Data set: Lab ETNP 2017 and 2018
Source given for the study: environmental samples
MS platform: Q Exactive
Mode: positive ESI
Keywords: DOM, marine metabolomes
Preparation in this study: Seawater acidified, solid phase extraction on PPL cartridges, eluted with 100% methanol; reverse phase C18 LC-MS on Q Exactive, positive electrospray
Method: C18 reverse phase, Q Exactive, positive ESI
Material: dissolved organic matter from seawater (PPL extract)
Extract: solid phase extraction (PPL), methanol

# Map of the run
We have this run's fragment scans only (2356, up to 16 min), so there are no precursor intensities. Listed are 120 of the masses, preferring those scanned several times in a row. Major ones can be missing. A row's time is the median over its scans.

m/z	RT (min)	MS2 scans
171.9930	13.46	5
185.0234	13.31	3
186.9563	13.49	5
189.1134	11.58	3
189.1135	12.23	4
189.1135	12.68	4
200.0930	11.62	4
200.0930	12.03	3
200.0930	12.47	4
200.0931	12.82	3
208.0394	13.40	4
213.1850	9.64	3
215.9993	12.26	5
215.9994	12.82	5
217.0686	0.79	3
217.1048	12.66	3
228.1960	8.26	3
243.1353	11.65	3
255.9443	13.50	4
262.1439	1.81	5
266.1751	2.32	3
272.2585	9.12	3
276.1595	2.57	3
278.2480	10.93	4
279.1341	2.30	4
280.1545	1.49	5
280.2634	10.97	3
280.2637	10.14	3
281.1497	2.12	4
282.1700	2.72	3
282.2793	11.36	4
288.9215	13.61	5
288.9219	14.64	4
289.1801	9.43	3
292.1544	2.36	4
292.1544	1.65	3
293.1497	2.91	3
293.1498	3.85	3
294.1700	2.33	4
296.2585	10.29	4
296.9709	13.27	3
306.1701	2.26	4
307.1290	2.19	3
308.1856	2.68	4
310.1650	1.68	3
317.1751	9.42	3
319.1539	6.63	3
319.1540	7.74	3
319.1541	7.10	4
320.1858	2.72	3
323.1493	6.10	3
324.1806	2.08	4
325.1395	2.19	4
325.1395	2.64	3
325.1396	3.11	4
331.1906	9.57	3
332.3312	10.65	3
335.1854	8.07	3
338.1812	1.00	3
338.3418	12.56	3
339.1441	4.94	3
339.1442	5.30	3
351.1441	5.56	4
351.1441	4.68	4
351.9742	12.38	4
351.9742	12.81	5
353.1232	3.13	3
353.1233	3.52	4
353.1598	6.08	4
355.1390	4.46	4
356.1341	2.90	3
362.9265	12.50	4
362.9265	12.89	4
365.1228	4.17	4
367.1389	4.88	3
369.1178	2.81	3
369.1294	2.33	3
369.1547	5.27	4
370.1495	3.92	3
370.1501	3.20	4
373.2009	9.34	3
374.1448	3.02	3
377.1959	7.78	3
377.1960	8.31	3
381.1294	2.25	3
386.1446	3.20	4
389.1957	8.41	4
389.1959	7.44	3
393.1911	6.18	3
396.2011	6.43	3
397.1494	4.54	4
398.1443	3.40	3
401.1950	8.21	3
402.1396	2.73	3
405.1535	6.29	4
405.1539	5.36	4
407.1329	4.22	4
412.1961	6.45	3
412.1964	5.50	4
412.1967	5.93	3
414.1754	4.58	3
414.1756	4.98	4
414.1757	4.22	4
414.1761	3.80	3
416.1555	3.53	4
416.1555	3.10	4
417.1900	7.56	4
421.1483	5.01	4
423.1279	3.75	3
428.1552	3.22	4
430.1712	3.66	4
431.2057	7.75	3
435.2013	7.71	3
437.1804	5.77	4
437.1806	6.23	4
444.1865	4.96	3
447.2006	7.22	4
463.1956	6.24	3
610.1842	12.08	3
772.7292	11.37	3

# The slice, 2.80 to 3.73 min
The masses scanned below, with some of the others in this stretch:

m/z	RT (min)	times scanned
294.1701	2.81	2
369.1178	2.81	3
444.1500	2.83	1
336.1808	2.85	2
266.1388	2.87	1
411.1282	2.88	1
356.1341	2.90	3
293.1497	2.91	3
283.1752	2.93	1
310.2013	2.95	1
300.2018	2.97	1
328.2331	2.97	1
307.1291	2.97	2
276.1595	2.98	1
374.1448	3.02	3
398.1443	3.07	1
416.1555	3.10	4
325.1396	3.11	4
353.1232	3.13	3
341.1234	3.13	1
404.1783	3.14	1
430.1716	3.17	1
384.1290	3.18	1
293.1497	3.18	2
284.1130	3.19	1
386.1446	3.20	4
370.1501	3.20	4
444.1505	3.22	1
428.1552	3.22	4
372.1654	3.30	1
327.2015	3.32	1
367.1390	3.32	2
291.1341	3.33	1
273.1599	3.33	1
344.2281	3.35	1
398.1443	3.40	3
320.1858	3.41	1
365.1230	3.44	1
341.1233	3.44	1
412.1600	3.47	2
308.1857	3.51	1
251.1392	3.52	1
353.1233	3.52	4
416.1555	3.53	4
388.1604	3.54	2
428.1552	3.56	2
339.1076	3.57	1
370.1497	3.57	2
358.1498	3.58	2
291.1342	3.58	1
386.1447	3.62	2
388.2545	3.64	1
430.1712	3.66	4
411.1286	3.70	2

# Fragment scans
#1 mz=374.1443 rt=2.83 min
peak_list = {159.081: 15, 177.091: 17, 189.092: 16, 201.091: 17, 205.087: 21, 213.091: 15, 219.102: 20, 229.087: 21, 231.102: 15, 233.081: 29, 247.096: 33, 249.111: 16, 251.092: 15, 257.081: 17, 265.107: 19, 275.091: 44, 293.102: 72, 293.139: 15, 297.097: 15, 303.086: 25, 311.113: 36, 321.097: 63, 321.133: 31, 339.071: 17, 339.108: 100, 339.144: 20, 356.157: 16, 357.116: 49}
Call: C16H24NO9+; most likely C16H20O9 as [M+NH4]+. No structure assigned.
Assigned peaks: 159.081 C11H11O+; 177.091 C11H13O2+ (loss of C5H11NO7); 189.092 C12H13O2+ (loss of C4H11NO7); 201.091 C13H13O2+; 205.087 C12H13O3+ (loss of C4H11NO6); 213.091 C14H13O2+; 219.102 C13H15O3+ (loss of C3H9NO6); 229.087 C14H13O3+; 231.102 C14H15O3+; 233.081 C13H13O4+; 247.096 C14H15O4+; 251.092 C13H15O5+ (loss of C3H9NO4); 257.081 C15H13O4+; 265.107 C14H17O5+ (loss of C2H7NO4); 275.091 C15H15O5+; 293.102 C15H17O6+; 297.097 C14H17O7+ (loss of C2H7NO2); 303.086 C16H15O6+; 311.113 C15H19O7+ (loss of CH5NO2); 321.097 C16H17O7+ (loss of 2 H2O + NH3); 339.108 C16H19O8+ (loss of H2O + NH3)

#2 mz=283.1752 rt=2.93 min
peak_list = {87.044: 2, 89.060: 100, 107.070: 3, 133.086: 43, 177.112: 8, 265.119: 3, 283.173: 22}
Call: Putatively Hexaethylene glycol (C12H26O7, [M+H]+): OCCOCCOCCOCCOCCOCCO.
Assigned peaks: 87.044 C4H7O2+; 89.060 C4H9O2+ from *CCOCCO; 133.086 C6H13O3+ from *CCOCCOCCO; 177.112 C8H17O4+ from *CCOCCOCCOCCO; 283.173 precursor

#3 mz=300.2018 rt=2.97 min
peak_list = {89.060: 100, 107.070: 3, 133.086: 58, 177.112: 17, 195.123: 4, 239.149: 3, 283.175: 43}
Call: Elutes with scan 2, and together they fit one molecule, C12H26O7, as [M+H]+ there and [M+NH4]+ here. [M+NH4]+ of C12H26O7: Hexaethylene glycol, OCCOCCOCCOCCOCCOCCO.
Assigned peaks: 89.060 C4H9O2+ from *CCOCCO; 133.086 C6H13O3+ from *CCOCCOCCO; 283.175 C12H27O7+ (loss of NH3)
Ranked candidates for C12H26O7 [M+NH4]+: Hexaethylene glycol, OCCOCCOCCOCCOCCOCCO: 0.95; something else: 0.05

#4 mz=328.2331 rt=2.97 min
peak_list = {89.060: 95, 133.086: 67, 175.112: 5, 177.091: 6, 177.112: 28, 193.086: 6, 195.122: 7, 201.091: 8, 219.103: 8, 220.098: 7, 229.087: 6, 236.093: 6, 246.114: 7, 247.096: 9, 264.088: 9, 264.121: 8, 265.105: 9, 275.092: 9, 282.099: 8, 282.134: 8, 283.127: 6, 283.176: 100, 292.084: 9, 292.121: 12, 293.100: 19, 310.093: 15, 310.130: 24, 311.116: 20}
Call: C14H34NO7+; most likely C14H30O7 as [M+NH4]+. No structure assigned.
Assigned peaks: 89.060 C4H9O2+; 133.086 C6H13O3+; 175.112 C12H15O+; 177.091 C11H13O2+; 177.112 C8H17O4+; 195.122 C8H19O5+ (loss of C6H15NO2); 283.176 C12H27O7+ (loss of C2H7N)

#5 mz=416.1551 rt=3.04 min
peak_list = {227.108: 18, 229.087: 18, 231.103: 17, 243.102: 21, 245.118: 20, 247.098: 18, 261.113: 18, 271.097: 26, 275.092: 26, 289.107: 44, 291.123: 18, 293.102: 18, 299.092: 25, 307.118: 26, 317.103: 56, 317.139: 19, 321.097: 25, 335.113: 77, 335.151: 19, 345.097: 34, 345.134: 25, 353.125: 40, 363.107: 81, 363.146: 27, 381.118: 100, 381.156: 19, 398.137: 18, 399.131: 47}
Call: C18H26NO10+; most likely C18H22O10 as [M+NH4]+. No structure assigned.
Assigned peaks: 227.108 C15H15O2+; 231.103 C14H15O3+ (loss of C4H11NO7); 243.102 C15H15O3+; 245.118 C15H17O3+ (loss of C3H9NO7); 247.098 C14H15O4+ (loss of C4H11NO6); 261.113 C15H17O4+ (loss of C3H9NO6); 271.097 C16H15O4+; 275.092 C15H15O5+; 289.107 C16H17O5+; 291.123 C16H19O5+ (loss of C2H7NO5); 293.102 C15H17O6+ (loss of C3H9NO4); 299.092 C17H15O5+; 307.118 C16H19O6+ (loss of C2H7NO4); 317.103 C17H17O6+; 321.097 C16H17O7+; 335.113 C17H19O7+; 345.097 C18H17O7+; 363.107 C18H19O8+ (loss of 2 H2O + NH3); 381.118 C18H21O9+ (loss of H2O + NH3)

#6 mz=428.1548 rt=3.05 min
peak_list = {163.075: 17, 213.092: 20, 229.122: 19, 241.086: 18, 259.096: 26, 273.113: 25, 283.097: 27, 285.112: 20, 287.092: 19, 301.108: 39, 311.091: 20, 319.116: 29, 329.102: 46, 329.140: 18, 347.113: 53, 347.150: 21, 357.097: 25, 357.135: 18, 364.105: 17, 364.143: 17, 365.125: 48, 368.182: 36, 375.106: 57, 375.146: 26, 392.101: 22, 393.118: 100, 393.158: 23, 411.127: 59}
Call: C19H26NO10+; most likely C19H22O10 as [M+NH4]+. No structure assigned.
Assigned peaks: 163.075 C10H11O2+; 213.092 C14H13O2+; 229.122 C15H17O2+ (loss of C4H9NO8); 259.096 C15H15O4+ (loss of C4H11NO6); 273.113 C16H17O4+ (loss of C3H9NO6); 283.097 C17H15O4+; 285.112 C17H17O4+; 287.092 C16H15O5+; 301.108 C17H17O5+; 329.102 C18H17O6+; 347.113 C18H19O7+; 357.097 C19H17O7+; 393.118 C19H21O9+ (loss of H2O + NH3)

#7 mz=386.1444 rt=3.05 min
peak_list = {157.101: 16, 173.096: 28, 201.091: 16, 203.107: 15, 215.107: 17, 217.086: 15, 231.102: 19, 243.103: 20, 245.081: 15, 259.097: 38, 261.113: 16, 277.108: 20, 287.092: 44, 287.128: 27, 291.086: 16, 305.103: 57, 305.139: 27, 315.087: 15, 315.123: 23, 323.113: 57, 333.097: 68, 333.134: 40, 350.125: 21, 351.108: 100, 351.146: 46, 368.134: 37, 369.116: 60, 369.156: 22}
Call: Composition C17H24NO9+; not identified further.
Assigned peaks: 157.101 C12H13+; 173.096 C12H13O+; 201.091 C13H13O2+ (loss of C4H11NO7); 203.107 C13H15O2+ (loss of C4H9NO7); 215.107 C14H15O2+ (loss of C3H9NO7); 217.086 C13H13O3+ (loss of C4H11NO6); 231.102 C14H15O3+ (loss of C3H9NO6); 243.103 C15H15O3+; 245.081 C14H13O4+; 259.097 C15H15O4+; 261.113 C15H17O4+ (loss of C2H7NO5); 277.108 C15H17O5+ (loss of C2H7NO4); 287.092 C16H15O5+; 291.086 C15H15O6+; 305.103 C16H17O6+; 315.087 C17H15O6+; 323.113 C16H19O7+ (loss of CH5NO2); 333.097 C17H17O7+ (loss of 2 H2O + NH3); 350.125 C17H20NO7+ (loss of 2 H2O); 351.108 C17H19O8+ (loss of H2O + NH3); 368.134 C17H22NO8+ (loss of H2O)

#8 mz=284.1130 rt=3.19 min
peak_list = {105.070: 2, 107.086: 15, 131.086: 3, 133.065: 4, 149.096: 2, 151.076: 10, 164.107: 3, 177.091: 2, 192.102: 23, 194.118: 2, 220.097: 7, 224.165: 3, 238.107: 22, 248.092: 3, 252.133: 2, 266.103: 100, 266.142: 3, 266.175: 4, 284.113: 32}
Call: C13H18NO6+; most likely C13H17NO6 as [M+H]+. No structure assigned.
Assigned peaks: 107.086 C8H11+ (loss of C5H7NO6); 133.065 C9H9O+ (loss of C4H9NO5); 151.076 C9H11O2+ (loss of C4H7NO4); 192.102 C11H14NO2+ (loss of C2H4O4); 220.097 C12H14NO3+ (loss of CH2O2 + H2O); 238.107 C12H16NO4+ (loss of CH2O2); 266.103 C13H16NO5+ (loss of H2O); 284.113 precursor

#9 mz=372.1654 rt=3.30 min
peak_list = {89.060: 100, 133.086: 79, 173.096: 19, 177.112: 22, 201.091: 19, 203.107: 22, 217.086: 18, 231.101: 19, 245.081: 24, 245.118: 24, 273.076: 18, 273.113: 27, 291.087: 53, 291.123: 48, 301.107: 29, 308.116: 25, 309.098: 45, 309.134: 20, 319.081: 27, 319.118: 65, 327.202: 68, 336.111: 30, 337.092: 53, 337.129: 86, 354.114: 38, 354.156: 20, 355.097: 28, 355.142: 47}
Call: Composition C17H26NO8+; not identified further.
Assigned peaks: 89.060 C4H9O2+; 133.086 C6H13O3+; 173.096 C12H13O+ (loss of C5H13NO7); 177.112 C8H17O4+ (loss of C9H9NO4); 201.091 C13H13O2+; 203.107 C13H15O2+ (loss of C4H11NO6); 231.101 C14H15O3+; 245.081 C14H13O4+; 245.118 C15H17O3+; 273.076 C15H13O5+; 273.113 C16H17O4+; 291.087 C15H15O6+; 291.123 C16H19O5+; 301.107 C17H17O5+; 309.098 C15H17O7+; 309.134 C16H21O6+ (loss of CH5NO2); 319.118 C17H19O6+ (loss of 2 H2O + NH3); 337.129 C17H21O7+ (loss of H2O + NH3); 354.156 C17H24NO7+ (loss of H2O)

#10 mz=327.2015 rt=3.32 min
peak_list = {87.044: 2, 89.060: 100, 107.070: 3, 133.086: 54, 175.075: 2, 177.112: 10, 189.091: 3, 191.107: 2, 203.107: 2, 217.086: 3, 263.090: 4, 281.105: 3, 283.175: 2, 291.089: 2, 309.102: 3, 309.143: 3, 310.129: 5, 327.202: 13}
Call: [M+H]+ of C14H30O8; probably heptaethylene glycol, OCCOCCOCCOCCOCCOCCOCCO or a near isomer.
Assigned peaks: 89.060 C4H9O2+; 133.086 C6H13O3+ (loss of C8H18O5); 177.112 C8H17O4+ (loss of C6H14O4); 327.202 precursor
Ranked candidates for C14H30O8 [M+H]+: heptaethylene glycol, OCCOCCOCCOCCOCCOCCOCCO: 0.14; something else: 0.86

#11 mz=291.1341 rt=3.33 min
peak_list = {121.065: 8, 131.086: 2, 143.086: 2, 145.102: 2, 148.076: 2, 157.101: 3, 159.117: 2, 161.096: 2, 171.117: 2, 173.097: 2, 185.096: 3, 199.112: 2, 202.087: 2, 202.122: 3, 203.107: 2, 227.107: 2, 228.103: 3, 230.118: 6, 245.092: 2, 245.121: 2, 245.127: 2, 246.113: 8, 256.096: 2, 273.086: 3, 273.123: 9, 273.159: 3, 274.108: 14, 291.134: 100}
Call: Composition C15H19N2O4+; not identified further.
Assigned peaks: 121.065 C8H9O+ (loss of C7H10N2O3); 131.086 C10H11+ (loss of C5H8N2O4); 143.086 C11H11+ (loss of C4H8N2O4); 145.102 C11H13+ (loss of C4H6N2O4); 148.076 C9H10NO+ (loss of C6H9NO3); 157.101 C12H13+ (loss of C3H6N2O4); 159.117 C12H15+ (loss of C3H4N2O4); 161.096 C11H13O+ (loss of C4H6N2O3); 171.117 C13H15+ (loss of C2H4N2O4); 173.097 C12H13O+ (loss of C3H6N2O3); 185.096 C13H13O+ (loss of C2H6N2O3); 199.112 C14H15O+ (loss of CH4N2O3); 202.087 C12H12NO2+ (loss of C3H7NO2); 202.122 C13H16NO+ (loss of C2H3NO3); 203.107 C13H15O2+ (loss of C2H4N2O2); 230.118 C14H16NO2+ (loss of CH3NO2); 245.092 C13H13N2O3+ (loss of C2H6O); 246.113 C14H16NO3+ (loss of CH3NO); 274.108 C15H16NO4+ (loss of NH3); 291.134 precursor

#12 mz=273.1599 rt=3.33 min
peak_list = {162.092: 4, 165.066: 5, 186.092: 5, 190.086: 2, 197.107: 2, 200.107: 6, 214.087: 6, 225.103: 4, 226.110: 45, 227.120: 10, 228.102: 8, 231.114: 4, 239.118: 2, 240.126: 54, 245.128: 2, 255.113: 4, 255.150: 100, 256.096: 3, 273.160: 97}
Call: Composition C16H21N2O2+; not identified further.
Assigned peaks: 165.066 C8H9N2O2+ (loss of C8H12); 186.092 C12H12NO+ (loss of C4H9NO); 200.107 C13H14NO+ (loss of C3H7NO); 214.087 C13H12NO2+ (loss of C3H9N); 226.110 C14H14N2O+•; 228.102 C14H14NO2+ (loss of C2H7N); 240.126 C15H16N2O+•; 255.150 C16H19N2O+ (loss of H2O); 273.160 precursor

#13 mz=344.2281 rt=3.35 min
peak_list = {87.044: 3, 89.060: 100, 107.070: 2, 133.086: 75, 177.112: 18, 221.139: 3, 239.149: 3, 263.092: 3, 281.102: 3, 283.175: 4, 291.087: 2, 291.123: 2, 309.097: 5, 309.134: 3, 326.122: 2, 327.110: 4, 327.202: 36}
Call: Elutes with scan 10, and the two masses fit one molecule, C14H30O8, as [M+H]+ there and [M+NH4]+ here. [M+NH4]+ of C14H30O8: heptaethylene glycol, OCCOCCOCCOCCOCCOCCOCCO.
Assigned peaks: 89.060 C4H9O2+ from *CCOCCO; 133.086 C6H13O3+ from *CCOCCOCCO; 177.112 C8H17O4+ from *CCOCCOCCOCCO; 327.202 C14H31O8+ (loss of NH3)
Ranked candidates for C14H30O8 [M+NH4]+: heptaethylene glycol, OCCOCCOCCOCCOCCOCCOCCO: 0.95; something else: 0.05

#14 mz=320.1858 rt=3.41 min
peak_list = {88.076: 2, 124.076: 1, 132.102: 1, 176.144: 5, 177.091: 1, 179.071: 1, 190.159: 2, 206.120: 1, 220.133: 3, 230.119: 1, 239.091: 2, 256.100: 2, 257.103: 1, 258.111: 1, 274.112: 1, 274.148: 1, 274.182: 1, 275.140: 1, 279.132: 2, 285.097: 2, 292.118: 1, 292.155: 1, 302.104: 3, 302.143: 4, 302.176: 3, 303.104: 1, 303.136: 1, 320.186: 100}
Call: Tentative composition C18H26NO4+.

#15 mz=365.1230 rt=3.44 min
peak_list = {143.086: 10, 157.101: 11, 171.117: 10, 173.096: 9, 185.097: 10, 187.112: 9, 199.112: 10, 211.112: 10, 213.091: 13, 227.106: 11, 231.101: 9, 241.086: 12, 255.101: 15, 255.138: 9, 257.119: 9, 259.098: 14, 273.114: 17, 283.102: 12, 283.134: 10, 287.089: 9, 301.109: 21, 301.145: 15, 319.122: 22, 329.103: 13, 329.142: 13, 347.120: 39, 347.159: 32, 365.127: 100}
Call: Fragments with one fitting formula: 171.117 C13H15+, 157.101 C12H13+, 143.086 C11H11+.

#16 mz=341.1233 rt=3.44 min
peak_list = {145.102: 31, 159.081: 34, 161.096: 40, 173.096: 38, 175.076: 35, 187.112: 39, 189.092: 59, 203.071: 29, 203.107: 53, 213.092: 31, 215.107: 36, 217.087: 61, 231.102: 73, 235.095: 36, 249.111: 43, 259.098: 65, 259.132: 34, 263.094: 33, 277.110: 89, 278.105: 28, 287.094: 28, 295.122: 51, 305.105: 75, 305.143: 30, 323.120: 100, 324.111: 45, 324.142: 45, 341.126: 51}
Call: C16H21O8+; most likely C16H20O8 as [M+H]+. No structure assigned.
Assigned peaks: 145.102 C11H13+ (loss of C5H8O8); 159.081 C11H11O+ (loss of C5H10O7); 161.096 C11H13O+ (loss of C5H8O7); 173.096 C12H13O+ (loss of C4H8O7); 175.076 C11H11O2+ (loss of C5H10O6); 187.112 C13H15O+ (loss of C3H6O7); 189.092 C12H13O2+ (loss of C4H8O6); 203.071 C12H11O3+ (loss of C4H10O5); 203.107 C13H15O2+ (loss of C3H6O6); 213.092 C14H13O2+; 215.107 C14H15O2+ (loss of C2H6O6); 217.087 C13H13O3+ (loss of C3H8O5); 231.102 C14H15O3+ (loss of C2H6O5); 259.098 C15H15O4+; 341.126 precursor

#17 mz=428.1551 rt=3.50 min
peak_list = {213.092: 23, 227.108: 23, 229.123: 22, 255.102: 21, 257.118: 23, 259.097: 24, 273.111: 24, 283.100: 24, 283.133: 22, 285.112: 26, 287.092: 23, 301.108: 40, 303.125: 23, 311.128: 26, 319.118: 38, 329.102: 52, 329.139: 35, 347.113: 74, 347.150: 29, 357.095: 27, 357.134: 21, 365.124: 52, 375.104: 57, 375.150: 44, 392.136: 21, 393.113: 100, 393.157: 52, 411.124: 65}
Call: Composition C19H26NO10+; not identified further.
Assigned peaks: 229.123 C15H17O2+ (loss of C4H9NO8); 255.102 C16H15O3+; 257.118 C16H17O3+ (loss of C3H9NO7); 259.097 C15H15O4+ (loss of C4H11NO6); 283.133 C18H19O3+; 285.112 C17H17O4+; 287.092 C16H15O5+; 301.108 C17H17O5+; 319.118 C17H19O6+ (loss of C2H7NO4); 329.102 C18H17O6+; 347.113 C18H19O7+; 365.124 C18H21O8+ (loss of CH5NO2)

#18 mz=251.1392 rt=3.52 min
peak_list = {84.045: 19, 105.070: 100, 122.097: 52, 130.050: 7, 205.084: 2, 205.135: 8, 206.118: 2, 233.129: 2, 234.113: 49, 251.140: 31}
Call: C13H19N2O3+; most likely C13H18N2O3 as [M+H]+. No structure assigned.
Assigned peaks: 84.045 C4H6NO+ (loss of C9H13NO2); 105.070 C8H9+ (loss of C5H10N2O3); 122.097 C8H12N+ (loss of C5H7NO3); 130.050 C5H8NO3+ (loss of C8H11N); 234.113 C13H16NO3+ (loss of NH3); 251.140 precursor
Ranked candidates for C13H18N2O3 [M+H]+: 2-amino-5-oxo-5-(2-phenylethylamino)pentanoic acid, NC(CCC(=O)NCCc1ccccc1)C(=O)O (in silico): 0.23; something else: 0.77

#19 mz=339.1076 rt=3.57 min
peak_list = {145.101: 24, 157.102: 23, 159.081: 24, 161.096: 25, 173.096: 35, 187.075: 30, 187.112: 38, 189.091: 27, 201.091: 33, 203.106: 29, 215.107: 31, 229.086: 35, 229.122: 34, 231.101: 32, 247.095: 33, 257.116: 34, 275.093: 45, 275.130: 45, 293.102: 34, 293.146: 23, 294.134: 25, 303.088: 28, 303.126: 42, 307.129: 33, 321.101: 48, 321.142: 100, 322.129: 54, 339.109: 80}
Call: Tentative composition C16H19O8+. May be an in-source fragment.
Assigned peaks: 145.101 C11H13+ (loss of C5H6O8); 157.102 C12H13+ (loss of C4H6O8); 159.081 C11H11O+ (loss of C5H8O7); 161.096 C11H13O+ (loss of C5H6O7); 173.096 C12H13O+ (loss of C4H6O7); 187.075 C12H11O2+ (loss of C4H8O6); 187.112 C13H15O+ (loss of C3H4O7); 189.091 C12H13O2+ (loss of C4H6O6); 201.091 C13H13O2+ (loss of C3H6O6); 203.106 C13H15O2+ (loss of C3H4O6); 215.107 C14H15O2+ (loss of C2H4O6); 229.086 C14H13O3+ (loss of C2H6O5); 231.101 C14H15O3+ (loss of C2H4O5); 293.102 C15H17O6+ (loss of CH2O2); 339.109 precursor

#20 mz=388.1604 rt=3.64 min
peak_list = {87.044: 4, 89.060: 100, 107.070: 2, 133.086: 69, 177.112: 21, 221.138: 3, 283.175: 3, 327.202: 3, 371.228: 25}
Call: C17H26NO9+; most likely C17H22O9 as [M+NH4]+. No structure assigned.
Assigned peaks: 87.044 C4H7O2+; 89.060 C4H9O2+; 133.086 C6H13O3+; 177.112 C8H17O4+

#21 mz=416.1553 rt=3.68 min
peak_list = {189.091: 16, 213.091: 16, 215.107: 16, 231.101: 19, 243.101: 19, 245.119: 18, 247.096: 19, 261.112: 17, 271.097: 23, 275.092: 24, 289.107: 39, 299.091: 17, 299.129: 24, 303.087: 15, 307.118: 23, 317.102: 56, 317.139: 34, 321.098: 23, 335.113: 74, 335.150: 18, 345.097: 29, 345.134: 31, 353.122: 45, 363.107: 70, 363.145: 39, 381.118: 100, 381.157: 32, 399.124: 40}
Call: C18H26NO10+; most likely C18H22O10 as [M+NH4]+. No structure assigned.
Assigned peaks: 189.091 C12H13O2+; 213.091 C14H13O2+; 215.107 C14H15O2+; 231.101 C14H15O3+ (loss of C4H11NO7); 243.101 C15H15O3+; 247.096 C14H15O4+ (loss of C4H11NO6); 261.112 C15H17O4+ (loss of C3H9NO6); 271.097 C16H15O4+; 275.092 C15H15O5+; 289.107 C16H17O5+; 299.091 C17H15O5+; 303.087 C16H15O6+; 307.118 C16H19O6+ (loss of C2H7NO4); 317.102 C17H17O6+; 321.098 C16H17O7+; 335.113 C17H19O7+; 345.097 C18H17O7+; 363.107 C18H19O8+ (loss of 2 H2O + NH3); 381.118 C18H21O9+ (loss of H2O + NH3)

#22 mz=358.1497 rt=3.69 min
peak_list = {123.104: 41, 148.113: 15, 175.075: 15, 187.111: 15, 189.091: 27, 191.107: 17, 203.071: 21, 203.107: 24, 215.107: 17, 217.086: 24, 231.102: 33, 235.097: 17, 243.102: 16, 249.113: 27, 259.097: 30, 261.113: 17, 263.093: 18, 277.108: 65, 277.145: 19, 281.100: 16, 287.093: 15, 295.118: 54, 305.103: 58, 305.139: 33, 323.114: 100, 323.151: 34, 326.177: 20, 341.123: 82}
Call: Composition C16H24NO8+; not identified further.
Assigned peaks: 175.075 C11H11O2+ (loss of C5H13NO6); 187.111 C13H15O+ (loss of C3H9NO7); 189.091 C12H13O2+ (loss of C4H11NO6); 191.107 C12H15O2+ (loss of C4H9NO6); 203.107 C13H15O2+ (loss of C3H9NO6); 215.107 C14H15O2+; 217.086 C13H13O3+; 231.102 C14H15O3+; 235.097 C13H15O4+ (loss of C3H9NO4); 243.102 C15H15O3+; 249.113 C14H17O4+ (loss of C2H7NO4); 259.097 C15H15O4+; 261.113 C15H17O4+; 295.118 C15H19O6+ (loss of CH5NO2); 305.103 C16H17O6+ (loss of 2 H2O + NH3); 341.123 C16H21O8+ (loss of NH3)

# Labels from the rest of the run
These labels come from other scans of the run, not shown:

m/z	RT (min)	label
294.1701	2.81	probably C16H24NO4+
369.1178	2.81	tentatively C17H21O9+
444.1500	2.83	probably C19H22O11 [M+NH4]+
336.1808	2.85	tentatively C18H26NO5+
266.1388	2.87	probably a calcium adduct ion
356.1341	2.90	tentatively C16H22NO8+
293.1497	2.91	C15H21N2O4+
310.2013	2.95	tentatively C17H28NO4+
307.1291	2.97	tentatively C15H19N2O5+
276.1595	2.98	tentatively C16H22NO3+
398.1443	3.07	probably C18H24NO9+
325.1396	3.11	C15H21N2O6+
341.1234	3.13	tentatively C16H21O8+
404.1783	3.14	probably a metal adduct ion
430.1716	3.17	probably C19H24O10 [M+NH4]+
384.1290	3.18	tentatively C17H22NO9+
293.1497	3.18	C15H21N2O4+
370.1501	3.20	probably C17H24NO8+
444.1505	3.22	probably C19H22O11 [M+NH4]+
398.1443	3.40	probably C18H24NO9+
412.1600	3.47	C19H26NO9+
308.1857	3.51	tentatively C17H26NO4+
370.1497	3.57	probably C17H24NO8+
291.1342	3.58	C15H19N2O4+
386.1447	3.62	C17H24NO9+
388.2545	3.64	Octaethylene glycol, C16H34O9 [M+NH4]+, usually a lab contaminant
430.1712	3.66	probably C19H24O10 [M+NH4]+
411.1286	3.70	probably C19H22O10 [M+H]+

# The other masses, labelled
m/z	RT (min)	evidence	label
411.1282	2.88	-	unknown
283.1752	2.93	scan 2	putatively Hexaethylene glycol, C12H26O7 [M+H]+, usually a lab contaminant
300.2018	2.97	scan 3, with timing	probably [M+NH4]+ of the molecule that gives 283.1752 (putatively Hexaethylene glycol), usually a lab contaminant
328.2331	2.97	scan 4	probably C14H30O7 [M+NH4]+
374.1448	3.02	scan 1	probably C16H20O9 [M+NH4]+
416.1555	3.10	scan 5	probably C18H22O10 [M+NH4]+
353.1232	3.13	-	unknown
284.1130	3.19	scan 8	probably C13H17NO6 [M+H]+
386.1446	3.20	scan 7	C17H24NO9+
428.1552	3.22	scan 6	probably C19H22O10 [M+NH4]+
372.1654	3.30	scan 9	C17H26NO8+
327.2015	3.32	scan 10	likely heptaethylene glycol or an isomer, C14H30O8 [M+H]+, usually a lab contaminant
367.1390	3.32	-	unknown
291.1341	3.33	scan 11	C15H19N2O4+
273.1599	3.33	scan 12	C16H21N2O2+
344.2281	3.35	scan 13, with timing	probably [M+NH4]+ of the molecule that gives 327.2015 (likely heptaethylene glycol or an isomer), usually a lab contaminant
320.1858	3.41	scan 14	tentatively C18H26NO4+
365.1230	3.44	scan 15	unknown
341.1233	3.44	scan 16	probably C16H20O8 [M+H]+
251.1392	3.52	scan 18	probably C13H18N2O3 [M+H]+
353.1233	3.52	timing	probably [M+H-H2O]+ of the molecule that gives 388.1604 (C17H22O9)
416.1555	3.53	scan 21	probably C18H22O10 [M+NH4]+
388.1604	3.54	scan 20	probably C17H22O9 [M+NH4]+
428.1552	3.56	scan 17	C19H26NO10+
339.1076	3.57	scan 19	tentatively C16H19O8+
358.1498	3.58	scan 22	C16H24NO8+

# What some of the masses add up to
- At 2.93 min, 2 masses probably come from one molecule, putatively Hexaethylene glycol (C12H26O7), usually a lab contaminant: 283.1752 [M+H]+ and 300.2018 [M+NH4]+.
- At 3.32 min, 2 masses probably come from one molecule, likely heptaethylene glycol or an isomer (C14H30O8), usually a lab contaminant: 327.2015 [M+H]+ and 344.2281 [M+NH4]+.
- At 3.54 min, 2 masses probably come from one molecule, C17H22O9: 388.1604 [M+NH4]+ and 353.1233 [M+H-H2O]+.